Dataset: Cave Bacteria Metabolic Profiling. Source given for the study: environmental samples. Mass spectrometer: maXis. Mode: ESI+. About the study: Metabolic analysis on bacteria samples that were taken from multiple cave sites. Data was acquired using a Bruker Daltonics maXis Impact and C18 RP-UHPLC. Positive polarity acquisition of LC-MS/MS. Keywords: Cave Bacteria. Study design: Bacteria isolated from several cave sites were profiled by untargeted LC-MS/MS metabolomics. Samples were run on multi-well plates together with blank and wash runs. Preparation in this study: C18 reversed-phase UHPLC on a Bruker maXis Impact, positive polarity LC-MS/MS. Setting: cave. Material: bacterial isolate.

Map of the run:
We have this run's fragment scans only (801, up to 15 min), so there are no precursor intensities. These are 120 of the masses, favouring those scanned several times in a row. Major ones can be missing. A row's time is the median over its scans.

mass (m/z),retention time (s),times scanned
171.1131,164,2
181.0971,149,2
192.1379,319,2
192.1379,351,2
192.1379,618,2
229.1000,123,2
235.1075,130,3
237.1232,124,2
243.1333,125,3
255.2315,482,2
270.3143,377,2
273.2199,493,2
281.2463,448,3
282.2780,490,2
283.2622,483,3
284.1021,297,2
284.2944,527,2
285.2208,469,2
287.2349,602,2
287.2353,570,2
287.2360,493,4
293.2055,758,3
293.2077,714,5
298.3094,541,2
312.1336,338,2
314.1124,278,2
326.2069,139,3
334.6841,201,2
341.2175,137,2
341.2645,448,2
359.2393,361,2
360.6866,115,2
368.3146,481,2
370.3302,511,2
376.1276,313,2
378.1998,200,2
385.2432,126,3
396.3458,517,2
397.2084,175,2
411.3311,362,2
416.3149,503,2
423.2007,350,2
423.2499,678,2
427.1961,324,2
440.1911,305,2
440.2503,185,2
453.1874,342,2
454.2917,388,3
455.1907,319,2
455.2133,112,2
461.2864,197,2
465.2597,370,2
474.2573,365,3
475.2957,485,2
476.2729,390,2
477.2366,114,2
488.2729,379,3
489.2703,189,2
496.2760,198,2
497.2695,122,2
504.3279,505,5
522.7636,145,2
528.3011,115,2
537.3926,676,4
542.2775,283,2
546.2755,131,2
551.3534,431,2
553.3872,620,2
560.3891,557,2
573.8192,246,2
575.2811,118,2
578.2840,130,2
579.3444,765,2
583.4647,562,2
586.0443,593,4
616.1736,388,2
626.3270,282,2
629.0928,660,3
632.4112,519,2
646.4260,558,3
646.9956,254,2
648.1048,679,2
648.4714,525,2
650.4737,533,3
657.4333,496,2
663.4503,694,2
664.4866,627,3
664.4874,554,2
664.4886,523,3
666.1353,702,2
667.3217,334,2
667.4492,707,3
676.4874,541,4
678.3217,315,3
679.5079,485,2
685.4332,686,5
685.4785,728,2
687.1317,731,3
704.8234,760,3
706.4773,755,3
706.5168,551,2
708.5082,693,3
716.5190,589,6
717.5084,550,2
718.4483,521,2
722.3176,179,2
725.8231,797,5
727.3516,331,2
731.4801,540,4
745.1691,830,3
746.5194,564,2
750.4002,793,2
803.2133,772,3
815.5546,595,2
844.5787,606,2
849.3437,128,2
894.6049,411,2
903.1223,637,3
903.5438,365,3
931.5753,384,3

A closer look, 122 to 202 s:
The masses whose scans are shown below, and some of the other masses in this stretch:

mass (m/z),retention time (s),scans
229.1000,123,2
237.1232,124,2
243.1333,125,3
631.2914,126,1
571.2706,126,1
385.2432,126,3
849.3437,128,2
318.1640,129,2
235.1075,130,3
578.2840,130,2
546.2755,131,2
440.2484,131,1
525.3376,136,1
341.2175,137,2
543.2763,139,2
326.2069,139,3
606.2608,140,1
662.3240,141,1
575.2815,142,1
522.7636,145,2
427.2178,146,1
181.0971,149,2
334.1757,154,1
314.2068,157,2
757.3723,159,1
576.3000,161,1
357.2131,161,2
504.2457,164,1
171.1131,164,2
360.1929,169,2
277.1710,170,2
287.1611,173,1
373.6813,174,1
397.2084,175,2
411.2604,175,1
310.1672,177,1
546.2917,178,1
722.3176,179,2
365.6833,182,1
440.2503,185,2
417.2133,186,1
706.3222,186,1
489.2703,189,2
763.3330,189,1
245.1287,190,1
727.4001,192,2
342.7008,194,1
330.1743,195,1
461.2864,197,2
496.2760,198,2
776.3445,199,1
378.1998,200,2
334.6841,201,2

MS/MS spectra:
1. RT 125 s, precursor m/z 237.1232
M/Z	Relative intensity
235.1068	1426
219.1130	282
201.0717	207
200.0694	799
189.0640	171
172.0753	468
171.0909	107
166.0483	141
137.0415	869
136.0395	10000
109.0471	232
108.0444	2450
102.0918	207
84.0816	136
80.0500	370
Fragments: 136.0395 C7H6NO2+, 108.0444 C6H6NO+. C12H17N2O3+; most likely C12H16N2O3 as [M+H]+. No structure assigned.

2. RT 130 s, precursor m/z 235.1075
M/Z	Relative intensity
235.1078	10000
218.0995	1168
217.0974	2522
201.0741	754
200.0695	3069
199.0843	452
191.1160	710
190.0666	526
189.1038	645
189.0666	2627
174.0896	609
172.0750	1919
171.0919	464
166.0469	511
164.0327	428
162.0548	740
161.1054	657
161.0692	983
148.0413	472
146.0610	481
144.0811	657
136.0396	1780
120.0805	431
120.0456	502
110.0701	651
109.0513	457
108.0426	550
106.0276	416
Assigned product ions: 217.0974 C12H13N2O2+, 200.0695 C12H10NO2+, 189.0666 C10H9N2O2+, 172.0750 C11H10NO+, 161.0692 C9H9N2O+, 136.0396 C7H6NO2+. C12H15N2O3+; most likely C12H14N2O3 as [M+H]+. No structure assigned.
Chance of each structure for C12H14N2O3 [M+H]+: Kleboxymycin, O=C1c2cccc(O)c2NC(O)C2CCCN12, p=0.33 | O=C1c2cc(O)ccc2NC(O)C2CCCN12 (in silico), p=0.04 | none of these, p=0.63

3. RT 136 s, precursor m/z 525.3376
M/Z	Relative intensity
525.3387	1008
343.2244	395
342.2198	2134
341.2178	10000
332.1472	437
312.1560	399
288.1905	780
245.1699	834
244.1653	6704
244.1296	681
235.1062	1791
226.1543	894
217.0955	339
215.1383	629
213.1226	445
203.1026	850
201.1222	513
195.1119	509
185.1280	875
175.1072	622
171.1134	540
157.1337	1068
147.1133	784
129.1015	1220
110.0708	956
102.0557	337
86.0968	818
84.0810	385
Peaks explained: 244.1653 C11H22N3O3+, 157.1337 C8H17N2O+, 129.1015 C6H13N2O+, 110.0708 C5H8N3+. C25H45N6O6+; most likely C25H44N6O6 as [M+H]+. No structure assigned. Class: Polypeptides.
Chance of each structure for C25H44N6O6 [M+H]+: CCC(C)C(NC(=O)C(C)N)C(=O)N1CCCC1C(=O)N1CCCC1C(=O)NC(CCCCN)C(=O)O (in silico), p=0.07 | CC(C)CC(NC(=O)C(C)N)C(=O)N1CCCC1C(=O)N1CCCC1C(=O)NC(CCCCN)C(=O)O (in silico), p=0.05 | none of these, p=0.88

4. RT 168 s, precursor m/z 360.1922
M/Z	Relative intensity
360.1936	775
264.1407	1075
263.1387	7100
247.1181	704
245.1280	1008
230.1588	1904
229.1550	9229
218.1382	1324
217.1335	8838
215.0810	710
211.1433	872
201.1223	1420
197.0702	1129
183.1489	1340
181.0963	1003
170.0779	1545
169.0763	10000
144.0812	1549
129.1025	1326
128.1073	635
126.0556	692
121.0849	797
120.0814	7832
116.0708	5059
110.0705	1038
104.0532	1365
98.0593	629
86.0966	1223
[M+H]+ of C19H25N3O4; a weak lead is Pro-Phe-Pro, O=C(NC(Cc1ccccc1)C(=O)N1CCCC1C(=O)O)C1CCCN1 or something close to it. A better scan would help confirm this.
Chance of each structure for C19H25N3O4 [M+H]+: Pro-Phe-Pro, O=C(NC(Cc1ccccc1)C(=O)N1CCCC1C(=O)O)C1CCCN1, p=0.36 | none of these, p=0.64

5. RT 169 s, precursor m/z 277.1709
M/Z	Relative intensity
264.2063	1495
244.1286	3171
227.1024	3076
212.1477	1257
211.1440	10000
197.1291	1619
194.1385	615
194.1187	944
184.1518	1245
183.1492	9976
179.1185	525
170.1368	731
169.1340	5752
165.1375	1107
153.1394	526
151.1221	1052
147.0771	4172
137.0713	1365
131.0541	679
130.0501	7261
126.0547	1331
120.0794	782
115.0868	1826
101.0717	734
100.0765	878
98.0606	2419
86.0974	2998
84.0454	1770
Fragments with one fitting formula: 153.1394 C9H17N2+, 115.0868 C5H11N2O+, 101.0717 C4H9N2O+, 86.0974 C5H12N+, 84.0454 C4H6NO+. Often a marker: 86.0974 (leucine or isoleucine immonium), 84.0454 (glutamate or glutamine fragment); isomers are possible.

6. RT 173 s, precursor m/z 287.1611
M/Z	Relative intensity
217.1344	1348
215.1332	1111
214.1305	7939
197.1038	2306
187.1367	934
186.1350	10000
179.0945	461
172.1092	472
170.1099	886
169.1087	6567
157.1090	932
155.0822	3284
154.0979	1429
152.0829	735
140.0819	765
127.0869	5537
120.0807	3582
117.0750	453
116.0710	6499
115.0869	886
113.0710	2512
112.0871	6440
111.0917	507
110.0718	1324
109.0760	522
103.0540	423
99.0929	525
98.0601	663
Tentative formulas, best first: C13H23N2O5+, score 0.20. Fragments with one fitting formula: 116.0710 C5H10NO2+, 115.0869 C5H11N2O+, 99.0929 C5H11N2+.

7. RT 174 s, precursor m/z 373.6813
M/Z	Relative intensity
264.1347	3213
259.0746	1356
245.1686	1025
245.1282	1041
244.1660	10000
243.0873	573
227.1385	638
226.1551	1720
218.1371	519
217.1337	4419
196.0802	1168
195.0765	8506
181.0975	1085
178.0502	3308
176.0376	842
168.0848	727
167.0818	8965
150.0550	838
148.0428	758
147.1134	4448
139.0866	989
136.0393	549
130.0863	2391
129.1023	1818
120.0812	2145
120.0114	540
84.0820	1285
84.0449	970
Fragments with one fitting formula: 84.0820 C5H10N+, 84.0449 C4H6NO+.

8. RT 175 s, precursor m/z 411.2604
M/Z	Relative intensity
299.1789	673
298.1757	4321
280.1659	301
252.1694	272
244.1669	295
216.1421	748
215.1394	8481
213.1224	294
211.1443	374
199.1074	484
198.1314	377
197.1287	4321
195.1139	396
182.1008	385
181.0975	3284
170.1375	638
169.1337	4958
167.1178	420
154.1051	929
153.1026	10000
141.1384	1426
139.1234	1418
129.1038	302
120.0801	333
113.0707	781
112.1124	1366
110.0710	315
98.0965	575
Peaks explained: 298.1757 C14H24N3O4+, 215.1394 C10H19N2O3+, 197.1287 C10H17N2O2+, 181.0975 C9H13N2O2+, 169.1337 C9H17N2O+, 153.1026 C8H13N2O+. C20H35N4O5+; most likely C20H34N4O5 as [M+H]+. No structure assigned.

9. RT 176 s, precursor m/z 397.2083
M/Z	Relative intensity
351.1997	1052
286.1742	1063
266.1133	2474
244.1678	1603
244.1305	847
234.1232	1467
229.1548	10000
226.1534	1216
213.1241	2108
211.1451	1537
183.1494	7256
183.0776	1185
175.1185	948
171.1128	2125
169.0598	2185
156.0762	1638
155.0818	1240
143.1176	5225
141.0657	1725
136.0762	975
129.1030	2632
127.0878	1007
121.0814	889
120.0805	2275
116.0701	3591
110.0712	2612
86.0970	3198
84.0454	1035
C18H29N4O6+; most likely C18H28N4O6 as [M+H]+. No structure assigned.

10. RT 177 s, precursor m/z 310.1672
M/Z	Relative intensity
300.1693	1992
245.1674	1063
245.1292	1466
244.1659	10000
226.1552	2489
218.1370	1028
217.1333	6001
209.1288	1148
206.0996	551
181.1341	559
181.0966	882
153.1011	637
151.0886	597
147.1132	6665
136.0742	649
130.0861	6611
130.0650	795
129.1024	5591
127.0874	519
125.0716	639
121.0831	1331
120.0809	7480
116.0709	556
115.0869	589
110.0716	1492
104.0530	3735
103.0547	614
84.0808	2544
Fragments with one fitting formula: 116.0709 C5H10NO2+, 115.0869 C5H11N2O+, 84.0808 C5H10N+. Often a marker: 84.0808 (lysine or pipecolate immonium); isomers are possible.

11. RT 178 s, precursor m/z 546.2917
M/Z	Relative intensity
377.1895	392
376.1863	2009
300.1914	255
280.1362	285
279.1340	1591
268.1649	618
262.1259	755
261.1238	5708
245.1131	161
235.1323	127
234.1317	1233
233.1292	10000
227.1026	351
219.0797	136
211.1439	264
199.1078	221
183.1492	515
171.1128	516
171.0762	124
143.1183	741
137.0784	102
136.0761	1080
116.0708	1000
Peaks explained: 261.1238 C14H17N2O3+, 233.1292 C13H17N2O2+. [M+H]+ of C27H39N5O7; a weak lead is CC(N)C(=O)NC(C(=O)N1CCCC1C(=O)NC(Cc1ccc(O)cc1)C(=O)N1CCCC1C(=O)O)C(C)C or something close to it.

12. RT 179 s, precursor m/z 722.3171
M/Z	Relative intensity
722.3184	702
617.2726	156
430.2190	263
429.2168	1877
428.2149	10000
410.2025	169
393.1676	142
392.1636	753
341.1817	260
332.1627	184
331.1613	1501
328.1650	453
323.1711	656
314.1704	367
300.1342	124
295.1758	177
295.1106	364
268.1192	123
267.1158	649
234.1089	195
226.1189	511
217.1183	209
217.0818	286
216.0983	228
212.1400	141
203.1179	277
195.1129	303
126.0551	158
C32H48N7O10S+; most likely C32H47N7O10S as [M+H]+. No structure assigned.
Chance of each structure for C32H47N7O10S [M+H]+: CS(=O)CCC(N)C(=O)NC(Cc1ccccc1)C(=O)N1CCCC1C(=O)N1CCCC1C(=O)NC(CCC(N)=O)C(=O)NC(CO)C(=O)O (in silico), p=0.20 | none of these, p=0.80

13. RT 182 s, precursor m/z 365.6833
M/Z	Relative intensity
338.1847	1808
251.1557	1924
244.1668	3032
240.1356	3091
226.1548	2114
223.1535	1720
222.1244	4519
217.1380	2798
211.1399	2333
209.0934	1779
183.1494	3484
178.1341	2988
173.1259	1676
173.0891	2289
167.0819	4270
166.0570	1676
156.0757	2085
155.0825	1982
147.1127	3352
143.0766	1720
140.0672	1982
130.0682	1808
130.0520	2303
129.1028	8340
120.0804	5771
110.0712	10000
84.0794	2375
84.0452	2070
Fragments with one fitting formula: 84.0794 C5H10N+, 84.0452 C4H6NO+. Often a marker: 84.0794 (lysine or pipecolate immonium), 84.0452 (glutamate or glutamine fragment); isomers are possible.

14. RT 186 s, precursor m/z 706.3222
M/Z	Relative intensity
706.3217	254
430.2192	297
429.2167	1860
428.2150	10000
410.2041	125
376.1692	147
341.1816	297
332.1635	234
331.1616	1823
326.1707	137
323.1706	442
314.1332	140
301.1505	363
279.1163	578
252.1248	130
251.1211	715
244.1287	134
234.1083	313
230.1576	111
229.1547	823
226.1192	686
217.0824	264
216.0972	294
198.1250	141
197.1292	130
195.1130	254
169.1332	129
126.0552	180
Peaks explained: 229.1547 C11H21N2O3+, 226.1192 C10H16N3O3+. C32H48N7O9S+; most likely C32H47N7O9S as [M+H]+. No structure assigned.
Chance of each structure for C32H47N7O9S [M+H]+: CSCCC(N)C(=O)NC(Cc1ccccc1)C(=O)N1CCCC1C(=O)N1CCCC1C(=O)NC(CCC(N)=O)C(=O)NC(CO)C(=O)O (in silico), p=0.21 | none of these, p=0.79

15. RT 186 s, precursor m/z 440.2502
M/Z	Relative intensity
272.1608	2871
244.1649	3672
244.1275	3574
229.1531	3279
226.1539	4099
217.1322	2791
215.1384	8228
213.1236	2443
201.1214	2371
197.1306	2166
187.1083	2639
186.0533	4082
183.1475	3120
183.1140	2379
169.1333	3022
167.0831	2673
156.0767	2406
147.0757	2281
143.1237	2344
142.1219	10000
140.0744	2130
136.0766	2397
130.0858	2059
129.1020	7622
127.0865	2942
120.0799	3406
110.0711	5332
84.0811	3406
C20H34N5O6+; most likely C20H33N5O6 as [M+H]+. No structure assigned. A better scan would help confirm this.

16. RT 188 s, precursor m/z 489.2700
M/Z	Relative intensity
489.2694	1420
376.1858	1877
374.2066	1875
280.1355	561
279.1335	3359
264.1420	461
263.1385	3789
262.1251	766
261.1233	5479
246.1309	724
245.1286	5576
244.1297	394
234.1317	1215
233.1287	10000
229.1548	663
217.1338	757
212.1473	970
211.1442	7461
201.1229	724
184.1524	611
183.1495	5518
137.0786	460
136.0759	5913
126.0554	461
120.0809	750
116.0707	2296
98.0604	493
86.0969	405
[M+H]+ of C25H36N4O6; a weak lead is CC(C)CC(N)C(=O)N1CCCC1C(=O)NC(Cc1ccc(O)cc1)C(=O)N1CCCC1C(=O)O or something close to it.
Chance of each structure for C25H36N4O6 [M+H]+: CC(C)CC(N)C(=O)N1CCCC1C(=O)NC(Cc1ccc(O)cc1)C(=O)N1CCCC1C(=O)O, p=0.34 | CCC(C)C(N)C(=O)N1CCCC1C(=O)NC(Cc1ccc(O)cc1)C(=O)N1CCCC1C(=O)O (in silico), p=0.06 | none of these, p=0.60

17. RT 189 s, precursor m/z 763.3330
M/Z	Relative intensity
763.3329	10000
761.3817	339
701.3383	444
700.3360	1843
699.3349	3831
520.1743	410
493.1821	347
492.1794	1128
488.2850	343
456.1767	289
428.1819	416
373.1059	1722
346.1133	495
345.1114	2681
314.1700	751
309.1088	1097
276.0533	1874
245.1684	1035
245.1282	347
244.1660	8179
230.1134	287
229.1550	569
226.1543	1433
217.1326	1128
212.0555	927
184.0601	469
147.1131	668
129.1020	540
Peaks explained: 244.1660 C11H22N3O3+, 226.1543 C11H20N3O2+. Ion formula probably C35H51N6O11S+.

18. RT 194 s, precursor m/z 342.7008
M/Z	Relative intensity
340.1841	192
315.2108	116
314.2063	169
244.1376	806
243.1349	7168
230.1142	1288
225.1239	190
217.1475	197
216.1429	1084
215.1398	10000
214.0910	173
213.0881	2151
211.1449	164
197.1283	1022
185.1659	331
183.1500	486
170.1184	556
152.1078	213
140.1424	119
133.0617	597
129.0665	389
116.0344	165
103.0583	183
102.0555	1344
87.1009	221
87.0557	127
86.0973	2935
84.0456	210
Fragments with one fitting formula: 102.0555 C4H8NO2+, 86.0973 C5H12N+. Often a marker: 86.0973 (leucine or isoleucine immonium); isomers are possible.

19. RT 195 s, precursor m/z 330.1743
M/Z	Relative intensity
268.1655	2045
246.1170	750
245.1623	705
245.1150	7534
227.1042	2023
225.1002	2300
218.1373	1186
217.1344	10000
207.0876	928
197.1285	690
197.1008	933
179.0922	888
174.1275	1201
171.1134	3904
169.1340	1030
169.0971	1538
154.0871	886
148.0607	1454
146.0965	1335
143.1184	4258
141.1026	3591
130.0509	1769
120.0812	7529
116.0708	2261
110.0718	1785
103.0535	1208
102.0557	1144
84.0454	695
Fragments with one fitting formula: 116.0708 C5H10NO2+, 102.0557 C4H8NO2+, 84.0454 C4H6NO+.

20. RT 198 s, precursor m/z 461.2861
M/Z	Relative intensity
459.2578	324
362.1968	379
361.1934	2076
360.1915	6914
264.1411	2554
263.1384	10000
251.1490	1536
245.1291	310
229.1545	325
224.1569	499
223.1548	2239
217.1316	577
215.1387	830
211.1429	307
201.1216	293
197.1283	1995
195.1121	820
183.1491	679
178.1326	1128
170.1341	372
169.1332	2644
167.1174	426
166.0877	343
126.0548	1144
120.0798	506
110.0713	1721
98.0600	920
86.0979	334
Tentative formulas, best first: C22H41N2O8+, score 0.23.

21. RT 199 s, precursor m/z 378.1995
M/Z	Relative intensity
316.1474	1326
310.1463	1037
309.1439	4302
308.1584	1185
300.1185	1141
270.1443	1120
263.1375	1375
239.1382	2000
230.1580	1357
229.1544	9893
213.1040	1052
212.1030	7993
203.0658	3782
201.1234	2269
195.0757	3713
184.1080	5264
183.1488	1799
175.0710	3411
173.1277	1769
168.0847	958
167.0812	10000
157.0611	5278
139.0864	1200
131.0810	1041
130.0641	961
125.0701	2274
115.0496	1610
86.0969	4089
Likely magnesium adduct ion: MgC18H30N2O5+.

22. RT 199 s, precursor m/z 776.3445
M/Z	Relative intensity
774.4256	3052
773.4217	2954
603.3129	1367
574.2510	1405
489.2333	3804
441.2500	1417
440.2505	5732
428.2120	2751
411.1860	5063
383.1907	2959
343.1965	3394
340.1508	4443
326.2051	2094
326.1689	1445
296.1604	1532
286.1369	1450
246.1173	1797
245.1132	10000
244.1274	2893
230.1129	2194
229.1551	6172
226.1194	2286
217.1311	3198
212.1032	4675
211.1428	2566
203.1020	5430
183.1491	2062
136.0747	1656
C35H50N7O13+; most likely C35H49N7O13 as [M+H]+. No structure assigned. A better scan would help confirm this.

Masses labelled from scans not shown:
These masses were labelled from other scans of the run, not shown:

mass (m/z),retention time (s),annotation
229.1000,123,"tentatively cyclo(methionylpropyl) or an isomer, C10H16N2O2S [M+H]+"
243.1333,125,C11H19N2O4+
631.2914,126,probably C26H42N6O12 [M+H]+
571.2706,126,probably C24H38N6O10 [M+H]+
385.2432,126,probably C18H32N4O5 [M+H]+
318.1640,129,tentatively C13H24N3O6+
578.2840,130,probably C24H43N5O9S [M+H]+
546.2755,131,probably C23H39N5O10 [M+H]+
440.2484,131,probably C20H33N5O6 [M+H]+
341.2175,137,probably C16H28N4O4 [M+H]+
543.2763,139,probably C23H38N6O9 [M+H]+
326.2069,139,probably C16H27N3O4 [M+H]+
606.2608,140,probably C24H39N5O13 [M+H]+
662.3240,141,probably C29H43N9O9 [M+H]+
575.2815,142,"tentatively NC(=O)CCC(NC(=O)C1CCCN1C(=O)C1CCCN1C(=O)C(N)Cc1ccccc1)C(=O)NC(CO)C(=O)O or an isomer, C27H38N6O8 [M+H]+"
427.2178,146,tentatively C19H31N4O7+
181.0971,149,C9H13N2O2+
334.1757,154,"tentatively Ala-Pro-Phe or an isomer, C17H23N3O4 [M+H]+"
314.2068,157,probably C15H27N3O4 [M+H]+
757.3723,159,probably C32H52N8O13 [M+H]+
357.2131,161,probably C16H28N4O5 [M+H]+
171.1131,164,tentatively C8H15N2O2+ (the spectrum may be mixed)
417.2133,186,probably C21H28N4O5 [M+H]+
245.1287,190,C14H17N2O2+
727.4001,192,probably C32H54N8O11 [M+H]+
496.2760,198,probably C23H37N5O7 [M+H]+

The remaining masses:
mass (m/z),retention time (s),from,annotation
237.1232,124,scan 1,probably C12H16N2O3 [M+H]+
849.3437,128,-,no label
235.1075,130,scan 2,probably C12H14N2O3 [M+H]+
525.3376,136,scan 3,probably C25H44N6O6 [M+H]+
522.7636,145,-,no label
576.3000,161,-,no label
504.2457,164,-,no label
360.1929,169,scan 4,"tentatively Pro-Phe-Pro or an isomer, C19H25N3O4 [M+H]+"
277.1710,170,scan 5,no label
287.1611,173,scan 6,no label
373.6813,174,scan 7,no label
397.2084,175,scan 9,probably C18H28N4O6 [M+H]+
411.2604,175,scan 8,probably C20H34N4O5 [M+H]+
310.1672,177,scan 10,no label
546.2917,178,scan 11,"tentatively CC(N)C(=O)NC(C(=O)N1CCCC1C(=O)NC(Cc1ccc(O)cc1)C(=O)N1CCCC1C(=O)O)C(C)C or an isomer, C27H39N5O7 [M+H]+"
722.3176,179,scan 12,probably C32H47N7O10S [M+H]+
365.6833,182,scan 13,no label
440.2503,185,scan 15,probably C20H33N5O6 [M+H]+
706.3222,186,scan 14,probably C32H47N7O9S [M+H]+
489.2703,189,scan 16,"tentatively CC(C)CC(N)C(=O)N1CCCC1C(=O)NC(Cc1ccc(O)cc1)C(=O)N1CCCC1C(=O)O or an isomer, C25H36N4O6 [M+H]+"
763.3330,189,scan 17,tentatively C35H51N6O11S+
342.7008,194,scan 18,no label
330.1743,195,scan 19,no label
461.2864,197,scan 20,no label
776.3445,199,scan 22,probably C35H49N7O13 [M+H]+
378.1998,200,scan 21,probably a magnesium adduct ion
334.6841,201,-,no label